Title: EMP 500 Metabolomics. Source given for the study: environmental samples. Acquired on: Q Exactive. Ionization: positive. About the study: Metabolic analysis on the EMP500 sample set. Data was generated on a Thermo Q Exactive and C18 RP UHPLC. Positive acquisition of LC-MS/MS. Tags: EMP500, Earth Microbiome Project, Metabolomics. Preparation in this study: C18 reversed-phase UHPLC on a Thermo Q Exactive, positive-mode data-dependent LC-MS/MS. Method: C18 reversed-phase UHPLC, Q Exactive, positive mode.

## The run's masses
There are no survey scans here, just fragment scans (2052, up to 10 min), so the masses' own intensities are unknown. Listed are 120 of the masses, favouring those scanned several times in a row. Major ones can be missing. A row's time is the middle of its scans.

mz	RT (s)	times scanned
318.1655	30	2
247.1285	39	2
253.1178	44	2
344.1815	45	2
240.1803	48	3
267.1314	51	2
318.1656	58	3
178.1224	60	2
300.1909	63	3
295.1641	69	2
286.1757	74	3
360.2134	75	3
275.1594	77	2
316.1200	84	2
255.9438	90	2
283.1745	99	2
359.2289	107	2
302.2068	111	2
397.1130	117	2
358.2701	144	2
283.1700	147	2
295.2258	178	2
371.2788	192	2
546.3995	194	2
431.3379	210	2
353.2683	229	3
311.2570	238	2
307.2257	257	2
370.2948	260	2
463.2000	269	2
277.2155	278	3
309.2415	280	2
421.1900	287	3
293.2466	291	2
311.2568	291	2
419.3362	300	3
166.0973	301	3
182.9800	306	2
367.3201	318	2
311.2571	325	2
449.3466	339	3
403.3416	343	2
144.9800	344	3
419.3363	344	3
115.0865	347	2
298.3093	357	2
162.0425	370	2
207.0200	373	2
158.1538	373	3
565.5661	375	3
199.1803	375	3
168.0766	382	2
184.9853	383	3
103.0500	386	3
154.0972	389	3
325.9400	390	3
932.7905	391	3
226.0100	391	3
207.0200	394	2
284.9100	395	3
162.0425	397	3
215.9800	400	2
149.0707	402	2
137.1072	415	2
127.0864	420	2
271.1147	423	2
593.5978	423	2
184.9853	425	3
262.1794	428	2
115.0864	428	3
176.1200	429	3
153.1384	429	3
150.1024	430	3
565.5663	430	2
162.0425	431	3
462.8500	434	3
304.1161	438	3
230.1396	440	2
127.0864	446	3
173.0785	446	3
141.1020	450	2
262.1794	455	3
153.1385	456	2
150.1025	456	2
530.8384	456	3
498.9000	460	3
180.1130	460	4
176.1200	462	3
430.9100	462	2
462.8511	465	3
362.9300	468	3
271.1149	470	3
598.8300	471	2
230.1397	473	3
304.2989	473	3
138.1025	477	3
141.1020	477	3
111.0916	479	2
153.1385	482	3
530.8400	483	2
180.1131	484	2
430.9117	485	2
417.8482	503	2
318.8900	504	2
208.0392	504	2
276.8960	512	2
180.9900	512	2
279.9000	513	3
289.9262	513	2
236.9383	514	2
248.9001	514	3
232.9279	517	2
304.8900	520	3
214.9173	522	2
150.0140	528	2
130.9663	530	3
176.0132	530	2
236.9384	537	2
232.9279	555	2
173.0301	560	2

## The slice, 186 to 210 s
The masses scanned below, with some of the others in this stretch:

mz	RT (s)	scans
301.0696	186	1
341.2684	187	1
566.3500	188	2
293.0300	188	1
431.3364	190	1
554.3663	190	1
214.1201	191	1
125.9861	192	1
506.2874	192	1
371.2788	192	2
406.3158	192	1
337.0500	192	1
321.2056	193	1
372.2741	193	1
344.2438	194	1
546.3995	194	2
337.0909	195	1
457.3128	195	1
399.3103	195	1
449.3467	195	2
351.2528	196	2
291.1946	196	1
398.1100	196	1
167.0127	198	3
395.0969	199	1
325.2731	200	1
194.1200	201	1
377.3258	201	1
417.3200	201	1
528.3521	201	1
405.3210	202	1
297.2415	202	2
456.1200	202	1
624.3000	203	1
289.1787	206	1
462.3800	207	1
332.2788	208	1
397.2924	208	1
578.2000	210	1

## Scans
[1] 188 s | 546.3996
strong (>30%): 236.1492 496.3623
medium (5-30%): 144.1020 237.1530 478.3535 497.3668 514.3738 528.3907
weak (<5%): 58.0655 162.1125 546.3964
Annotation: Mass differences fit CH4O to 514.3738. Candidate ion formulas, none certain: C29H56NO8+ 0.85. If right, neutral C29H55NO8, [M+H]+. If C29H56NO8+: assigned product ions: 528.3907 C29H54NO7+, 514.3738 C28H52NO7+, 496.3623 C28H50NO6+, 478.3535 C28H48NO5+, 236.1492 C10H22NO5+, 144.1020 C7H14NO2+, 58.0655 C3H8N+.

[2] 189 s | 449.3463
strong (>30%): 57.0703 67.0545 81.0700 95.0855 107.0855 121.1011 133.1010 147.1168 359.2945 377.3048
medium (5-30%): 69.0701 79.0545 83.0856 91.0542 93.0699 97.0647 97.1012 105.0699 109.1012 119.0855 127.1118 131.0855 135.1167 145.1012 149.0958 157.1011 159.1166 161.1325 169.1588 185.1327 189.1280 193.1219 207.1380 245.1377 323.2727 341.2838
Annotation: Ion formula C24H49O7+; adduct and structure open. This ion alone may not settle the call.
Peak formulas, by exact mass: 377.3048 C24H41O3+; 359.2945 C24H39O2+; 245.1377 C12H21O5+; 207.1380 C13H19O2+; 193.1219 C12H17O2+; 189.1280 C13H17O+; 185.1327 C14H17+; 169.1588 C11H21O+; 161.1325 C12H17+; 159.1166 C12H15+; 157.1011 C12H13+; 149.0958 C10H13O+; 147.1168 C11H15+; 145.1012 C11H13+; 135.1167 C10H15+; 133.1010 C10H13+; 131.0855 C10H11+; 127.1118 C8H15O+; 121.1011 C9H13+; 119.0855 C9H11+; 109.1012 C8H13+; 107.0855 C8H11+; 105.0699 C8H9+; 97.1012 C7H13+; 97.0647 C6H9O+; 95.0855 C7H11+; 93.0699 C7H9+; 91.0542 C7H7+; 83.0856 C6H11+; 81.0700 C6H9+; 79.0545 C6H7+; 69.0701 C5H9+; 67.0545 C5H7+; 57.0703 C4H9+

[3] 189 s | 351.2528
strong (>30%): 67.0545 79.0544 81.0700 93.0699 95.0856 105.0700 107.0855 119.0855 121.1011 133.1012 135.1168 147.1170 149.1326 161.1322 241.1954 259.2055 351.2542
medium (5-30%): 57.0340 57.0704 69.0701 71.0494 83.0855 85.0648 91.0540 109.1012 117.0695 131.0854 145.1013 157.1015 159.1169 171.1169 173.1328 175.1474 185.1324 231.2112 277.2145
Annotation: Ion C21H35O4+, likely [M+H]+ of C21H34O4; structure open.
Peak formulas, by exact mass: 351.2542 C21H35O4+ precursor; 277.2145 C18H29O2+ loss of C3H6O2; 259.2055 C18H27O+ loss of C3H8O3; 241.1954 C18H25+; 231.2112 C17H27+; 185.1324 C14H17+; 175.1474 C13H19+; 173.1328 C13H17+; 171.1169 C13H15+; 161.1322 C12H17+; 159.1169 C12H15+; 157.1015 C12H13+; 149.1326 C11H17+; 147.1170 C11H15+; 145.1013 C11H13+; 135.1168 C10H15+; 133.1012 C10H13+; 131.0854 C10H11+; 121.1011 C9H13+; 119.0855 C9H11+; 117.0695 C9H9+; 109.1012 C8H13+; 107.0855 C8H11+; 105.0700 C8H9+; 95.0856 C7H11+; 93.0699 C7H9+; 91.0540 C7H7+; 85.0648 C5H9O+; 83.0855 C6H11+; 81.0700 C6H9+; 79.0544 C6H7+; 71.0494 C4H7O+; 69.0701 C5H9+; 67.0545 C5H7+; 57.0704 C4H9+; 57.0340 C3H5O+

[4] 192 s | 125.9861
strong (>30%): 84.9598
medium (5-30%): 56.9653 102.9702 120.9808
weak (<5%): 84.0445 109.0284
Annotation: Probably not a sample metabolite as such: calcium adduct ion, CaC3H4NO2+.

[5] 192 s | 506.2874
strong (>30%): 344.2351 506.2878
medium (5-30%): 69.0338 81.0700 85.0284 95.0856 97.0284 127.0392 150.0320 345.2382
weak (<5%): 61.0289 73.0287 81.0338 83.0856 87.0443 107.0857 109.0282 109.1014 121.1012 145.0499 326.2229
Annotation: Mass differences fit C6H10O5 to 344.2351. By mass alone: 127.0392 C6H7O3+, 97.0284 C5H5O2+, 95.0856 C7H11+, 85.0284 C4H5O2+, 81.0700 C6H9+, 69.0338 C4H5O+.

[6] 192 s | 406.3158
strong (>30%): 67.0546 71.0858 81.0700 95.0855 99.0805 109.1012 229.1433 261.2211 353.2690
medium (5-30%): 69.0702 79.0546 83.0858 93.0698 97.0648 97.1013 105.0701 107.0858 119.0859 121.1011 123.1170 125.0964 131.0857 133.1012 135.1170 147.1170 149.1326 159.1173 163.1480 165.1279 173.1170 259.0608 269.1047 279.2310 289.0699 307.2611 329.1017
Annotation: Ion C21H44NO6+, likely [M+NH4]+ of C21H40O6; structure open. Likely class: Fatty Acyls.
Peak formulas, by exact mass: 353.2690 C21H37O4+ loss of 2 H2O + NH3; 279.2310 C18H31O2+; 261.2211 C18H29O+; 173.1170 C9H17O3+; 165.1279 C11H17O+; 163.1480 C12H19+; 159.1173 C12H15+; 149.1326 C11H17+; 147.1170 C11H15+; 135.1170 C10H15+; 133.1012 C10H13+; 131.0857 C10H11+; 125.0964 C8H13O+; 123.1170 C9H15+; 121.1011 C9H13+; 119.0859 C9H11+; 109.1012 C8H13+; 107.0858 C8H11+; 105.0701 C8H9+; 99.0805 C6H11O+; 97.1013 C7H13+; 97.0648 C6H9O+; 95.0855 C7H11+; 93.0698 C7H9+; 83.0858 C6H11+; 81.0700 C6H9+; 79.0546 C6H7+; 71.0858 C5H11+; 69.0702 C5H9+; 67.0546 C5H7+

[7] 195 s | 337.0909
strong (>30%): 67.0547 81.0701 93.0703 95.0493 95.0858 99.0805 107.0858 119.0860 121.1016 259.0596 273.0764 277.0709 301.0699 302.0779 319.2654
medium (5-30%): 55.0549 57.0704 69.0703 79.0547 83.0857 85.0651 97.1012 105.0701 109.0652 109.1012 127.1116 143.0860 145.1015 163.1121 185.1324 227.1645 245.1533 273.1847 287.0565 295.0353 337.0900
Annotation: Best ion formula, uncertain: C16H17O8+.
Peak formulas, by exact mass: 337.0900 C16H17O8+ precursor; 302.0779 C16H14O6+•; 301.0699 C16H13O6+ loss of 2 H2O; 287.0565 C15H11O6+; 277.0709 C14H13O6+ loss of C2H4O2; 273.0764 C15H13O5+ loss of CH2O2 + H2O; 259.0596 C14H11O5+ loss of C2H6O3; 145.1015 C11H13+; 143.0860 C11H11+; 121.1016 C9H13+; 119.0860 C9H11+; 109.1012 C8H13+; 109.0652 C7H9O+; 107.0858 C8H11+; 105.0701 C8H9+; 99.0805 C6H11O+; 95.0858 C7H11+; 95.0493 C6H7O+; 93.0703 C7H9+; 85.0651 C5H9O+; 83.0857 C6H11+; 81.0701 C6H9+; 79.0547 C6H7+; 69.0703 C5H9+; 67.0547 C5H7+; 57.0704 C4H9+; 55.0549 C4H7+

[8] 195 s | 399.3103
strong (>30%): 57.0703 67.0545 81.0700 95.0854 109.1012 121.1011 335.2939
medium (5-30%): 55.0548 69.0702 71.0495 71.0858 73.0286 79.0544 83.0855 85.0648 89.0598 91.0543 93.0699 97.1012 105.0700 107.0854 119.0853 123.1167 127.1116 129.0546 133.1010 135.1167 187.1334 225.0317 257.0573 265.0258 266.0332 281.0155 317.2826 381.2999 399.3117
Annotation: Formula C23H42O5 ([M+H]+), rings plus double bonds: 3. No structure assigned.
Peak formulas, by exact mass: 399.3117 C23H43O5+ precursor; 381.2999 C23H41O4+ loss of H2O; 335.2939 C22H39O2+ loss of CH2O2 + H2O; 317.2826 C22H37O+; 187.1334 C10H19O3+; 135.1167 C10H15+; 133.1010 C10H13+; 129.0546 C6H9O3+; 127.1116 C8H15O+; 123.1167 C9H15+; 121.1011 C9H13+; 119.0853 C9H11+; 109.1012 C8H13+; 107.0854 C8H11+; 105.0700 C8H9+; 97.1012 C7H13+; 95.0854 C7H11+; 93.0699 C7H9+; 91.0543 C7H7+; 85.0648 C5H9O+; 83.0855 C6H11+; 81.0700 C6H9+; 79.0544 C6H7+; 73.0286 C3H5O2+; 71.0858 C5H11+; 71.0495 C4H7O+; 69.0702 C5H9+; 67.0545 C5H7+; 57.0703 C4H9+; 55.0548 C4H7+

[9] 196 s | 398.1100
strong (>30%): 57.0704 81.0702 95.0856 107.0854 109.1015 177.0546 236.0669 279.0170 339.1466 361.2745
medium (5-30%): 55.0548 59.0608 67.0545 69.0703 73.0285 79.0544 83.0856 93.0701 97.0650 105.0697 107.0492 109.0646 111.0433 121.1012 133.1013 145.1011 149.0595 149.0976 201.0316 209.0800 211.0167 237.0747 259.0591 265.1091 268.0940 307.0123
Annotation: Candidate ion formulas, none certain: C14H24NO10S+ 0.79. If C14H24NO10S+: fragment formulas: 279.0170 C9H11O8S+, 265.1091 C11H21O5S+, 237.0747 C12H13O5+, 209.0800 C11H13O4+, 177.0546 C10H9O3+, 149.0595 C9H9O2+, 145.1011 C11H13+, 133.1013 C10H13+, 121.1012 C9H13+, 111.0433 C6H7O2+, 109.1015 C8H13+, 109.0646 C7H9O+, 107.0854 C8H11+, 107.0492 C7H7O+, 105.0697 C8H9+, 97.0650 C6H9O+, 95.0856 C7H11+, 93.0701 C7H9+, 83.0856 C6H11+, 81.0702 C6H9+, 79.0544 C6H7+, 73.0285 C3H5O2+, 69.0703 C5H9+, 67.0545 C5H7+, 57.0704 C4H9+, 55.0548 C4H7+.

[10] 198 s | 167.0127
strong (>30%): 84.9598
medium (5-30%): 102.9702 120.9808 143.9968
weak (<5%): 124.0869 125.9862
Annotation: Reads as inorganic or metal-containing ion.

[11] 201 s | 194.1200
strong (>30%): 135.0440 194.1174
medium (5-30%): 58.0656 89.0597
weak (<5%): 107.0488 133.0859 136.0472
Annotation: Ion C11H16NO2+, likely [M+H]+ of C11H15NO2; structure open.
Peak formulas, by exact mass: 194.1174 C11H16NO2+ precursor; 135.0440 C8H7O2+ loss of C3H9N; 58.0656 C3H8N+
Possible structures for C11H15NO2 [M+H]+ (probability): Butyl 4-aminobenzoate, CCCCOC(=O)c1ccc(N)cc1 20%; pentyl pyridine-4-carboxylate, CCCCCOC(=O)c1ccncc1 4%; other 76%

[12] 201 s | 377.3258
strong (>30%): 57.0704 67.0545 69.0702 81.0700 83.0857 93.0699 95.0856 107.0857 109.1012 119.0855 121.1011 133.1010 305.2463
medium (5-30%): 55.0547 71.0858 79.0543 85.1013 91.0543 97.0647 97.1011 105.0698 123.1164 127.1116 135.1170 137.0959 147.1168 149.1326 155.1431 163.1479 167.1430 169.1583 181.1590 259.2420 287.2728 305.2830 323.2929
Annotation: Ion C21H45O5+, likely [M+H]+ of C21H44O5; structure open.
Peak formulas, by exact mass: 323.2929 C21H39O2+ loss of 3 H2O; 305.2830 C21H37O+; 287.2728 C21H35+; 259.2420 C19H31+; 181.1590 C12H21O+; 169.1583 C11H21O+; 167.1430 C11H19O+; 163.1479 C12H19+; 155.1431 C10H19O+; 149.1326 C11H17+; 147.1168 C11H15+; 137.0959 C9H13O+; 135.1170 C10H15+; 133.1010 C10H13+; 127.1116 C8H15O+; 123.1164 C9H15+; 121.1011 C9H13+; 119.0855 C9H11+; 109.1012 C8H13+; 107.0857 C8H11+; 105.0698 C8H9+; 97.1011 C7H13+; 97.0647 C6H9O+; 95.0856 C7H11+; 93.0699 C7H9+; 91.0543 C7H7+; 85.1013 C6H13+; 83.0857 C6H11+; 81.0700 C6H9+; 79.0543 C6H7+; 71.0858 C5H11+; 69.0702 C5H9+; 67.0545 C5H7+; 57.0704 C4H9+; 55.0547 C4H7+

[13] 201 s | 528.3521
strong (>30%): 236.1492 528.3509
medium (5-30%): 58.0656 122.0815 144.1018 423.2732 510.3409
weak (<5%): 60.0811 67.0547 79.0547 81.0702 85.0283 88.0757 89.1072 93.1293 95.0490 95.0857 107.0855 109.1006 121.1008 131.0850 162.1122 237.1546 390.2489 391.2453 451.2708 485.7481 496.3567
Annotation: A weak lead: LDGTS 18:3;O2, C28H49NO8, [M+H]+.
Peak formulas, by exact mass: 528.3509 C28H50NO8+ precursor; 510.3409 C28H48NO7+ loss of H2O; 423.2732 C24H39O6+; 236.1492 C10H22NO5+; 162.1122 C7H16NO3+; 144.1018 C7H14NO2+; 122.0815 C4H12NO3+; 81.0702 C6H9+; 58.0656 C3H8N+

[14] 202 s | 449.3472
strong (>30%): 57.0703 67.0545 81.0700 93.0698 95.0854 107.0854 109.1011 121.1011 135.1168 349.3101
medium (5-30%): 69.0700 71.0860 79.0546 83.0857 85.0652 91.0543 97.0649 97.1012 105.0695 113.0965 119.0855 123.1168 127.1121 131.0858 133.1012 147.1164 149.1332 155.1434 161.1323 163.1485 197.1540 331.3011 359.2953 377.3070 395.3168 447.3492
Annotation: Mass differences fit 3 H2O to 395.3168. Candidate ion formulas, none certain: C24H49O7+ 0.80. If right, neutral C24H48O7, [M+H]+. If C24H49O7+: assigned ions: 395.3168 C24H43O4+, 377.3070 C24H41O3+, 359.2953 C24H39O2+, 349.3101 C23H41O2+, 331.3011 C23H39O+, 197.1540 C12H21O2+, 163.1485 C12H19+, 161.1323 C12H17+, 155.1434 C10H19O+, 149.1332 C11H17+, 147.1164 C11H15+, 135.1168 C10H15+, 133.1012 C10H13+, 131.0858 C10H11+, 127.1121 C8H15O+, 123.1168 C9H15+, 121.1011 C9H13+, 119.0855 C9H11+, 113.0965 C7H13O+, 109.1011 C8H13+, 107.0854 C8H11+, 105.0695 C8H9+, 97.1012 C7H13+, 97.0649 C6H9O+, 95.0854 C7H11+, 93.0698 C7H9+, 91.0543 C7H7+, 85.0652 C5H9O+, 83.0857 C6H11+, 81.0700 C6H9+, 79.0546 C6H7+, 71.0860 C5H11+, 69.0700 C5H9+, 67.0545 C5H7+, 57.0703 C4H9+.

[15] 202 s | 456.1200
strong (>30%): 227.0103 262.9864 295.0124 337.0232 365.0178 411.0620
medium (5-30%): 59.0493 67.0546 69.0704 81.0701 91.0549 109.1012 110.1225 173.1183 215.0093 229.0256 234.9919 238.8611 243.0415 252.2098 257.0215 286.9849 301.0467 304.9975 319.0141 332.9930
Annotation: Mass differences fit C2H7N to 411.0620. By mass alone: 109.1012 C8H13+, 91.0549 C7H7+, 81.0701 C6H9+, 69.0704 C5H9+, 67.0546 C5H7+, 59.0493 C3H7O+.

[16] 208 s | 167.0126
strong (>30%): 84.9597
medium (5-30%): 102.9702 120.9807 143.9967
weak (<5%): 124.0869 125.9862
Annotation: Reads as inorganic or metal-containing ion.

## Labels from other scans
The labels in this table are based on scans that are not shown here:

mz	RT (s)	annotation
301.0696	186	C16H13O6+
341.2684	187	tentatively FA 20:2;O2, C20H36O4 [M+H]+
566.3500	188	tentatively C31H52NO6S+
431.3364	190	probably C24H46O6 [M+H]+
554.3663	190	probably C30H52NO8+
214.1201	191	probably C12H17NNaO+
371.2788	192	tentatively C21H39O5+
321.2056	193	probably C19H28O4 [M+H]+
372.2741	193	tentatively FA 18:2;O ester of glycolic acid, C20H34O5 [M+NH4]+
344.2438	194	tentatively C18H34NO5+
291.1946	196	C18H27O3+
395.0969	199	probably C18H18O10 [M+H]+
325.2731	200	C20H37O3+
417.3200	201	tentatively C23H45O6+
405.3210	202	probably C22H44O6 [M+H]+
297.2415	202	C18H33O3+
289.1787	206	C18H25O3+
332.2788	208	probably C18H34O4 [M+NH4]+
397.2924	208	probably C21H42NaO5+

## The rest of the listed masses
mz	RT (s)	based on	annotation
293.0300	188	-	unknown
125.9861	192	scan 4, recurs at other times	probably a calcium adduct ion (perhaps background, or a peak's tail)
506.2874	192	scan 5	unknown
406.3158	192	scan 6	probably C21H40O6 [M+NH4]+
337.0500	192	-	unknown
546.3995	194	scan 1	unknown
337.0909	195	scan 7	tentatively C16H17O8+
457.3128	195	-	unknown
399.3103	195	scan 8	probably C23H42O5 [M+H]+
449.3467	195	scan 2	probably C24H49O7+
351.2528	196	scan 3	probably C21H34O4 [M+H]+
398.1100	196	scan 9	unknown
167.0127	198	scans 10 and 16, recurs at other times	probably an inorganic or metal-containing ion (perhaps background, or a peak's tail)
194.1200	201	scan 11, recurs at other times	probably C11H15NO2 [M+H]+ (perhaps background, or a peak's tail)
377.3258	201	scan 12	probably C21H44O5 [M+H]+
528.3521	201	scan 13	tentatively LDGTS 18:3;O2, C28H49NO8 [M+H]+
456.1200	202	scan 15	unknown
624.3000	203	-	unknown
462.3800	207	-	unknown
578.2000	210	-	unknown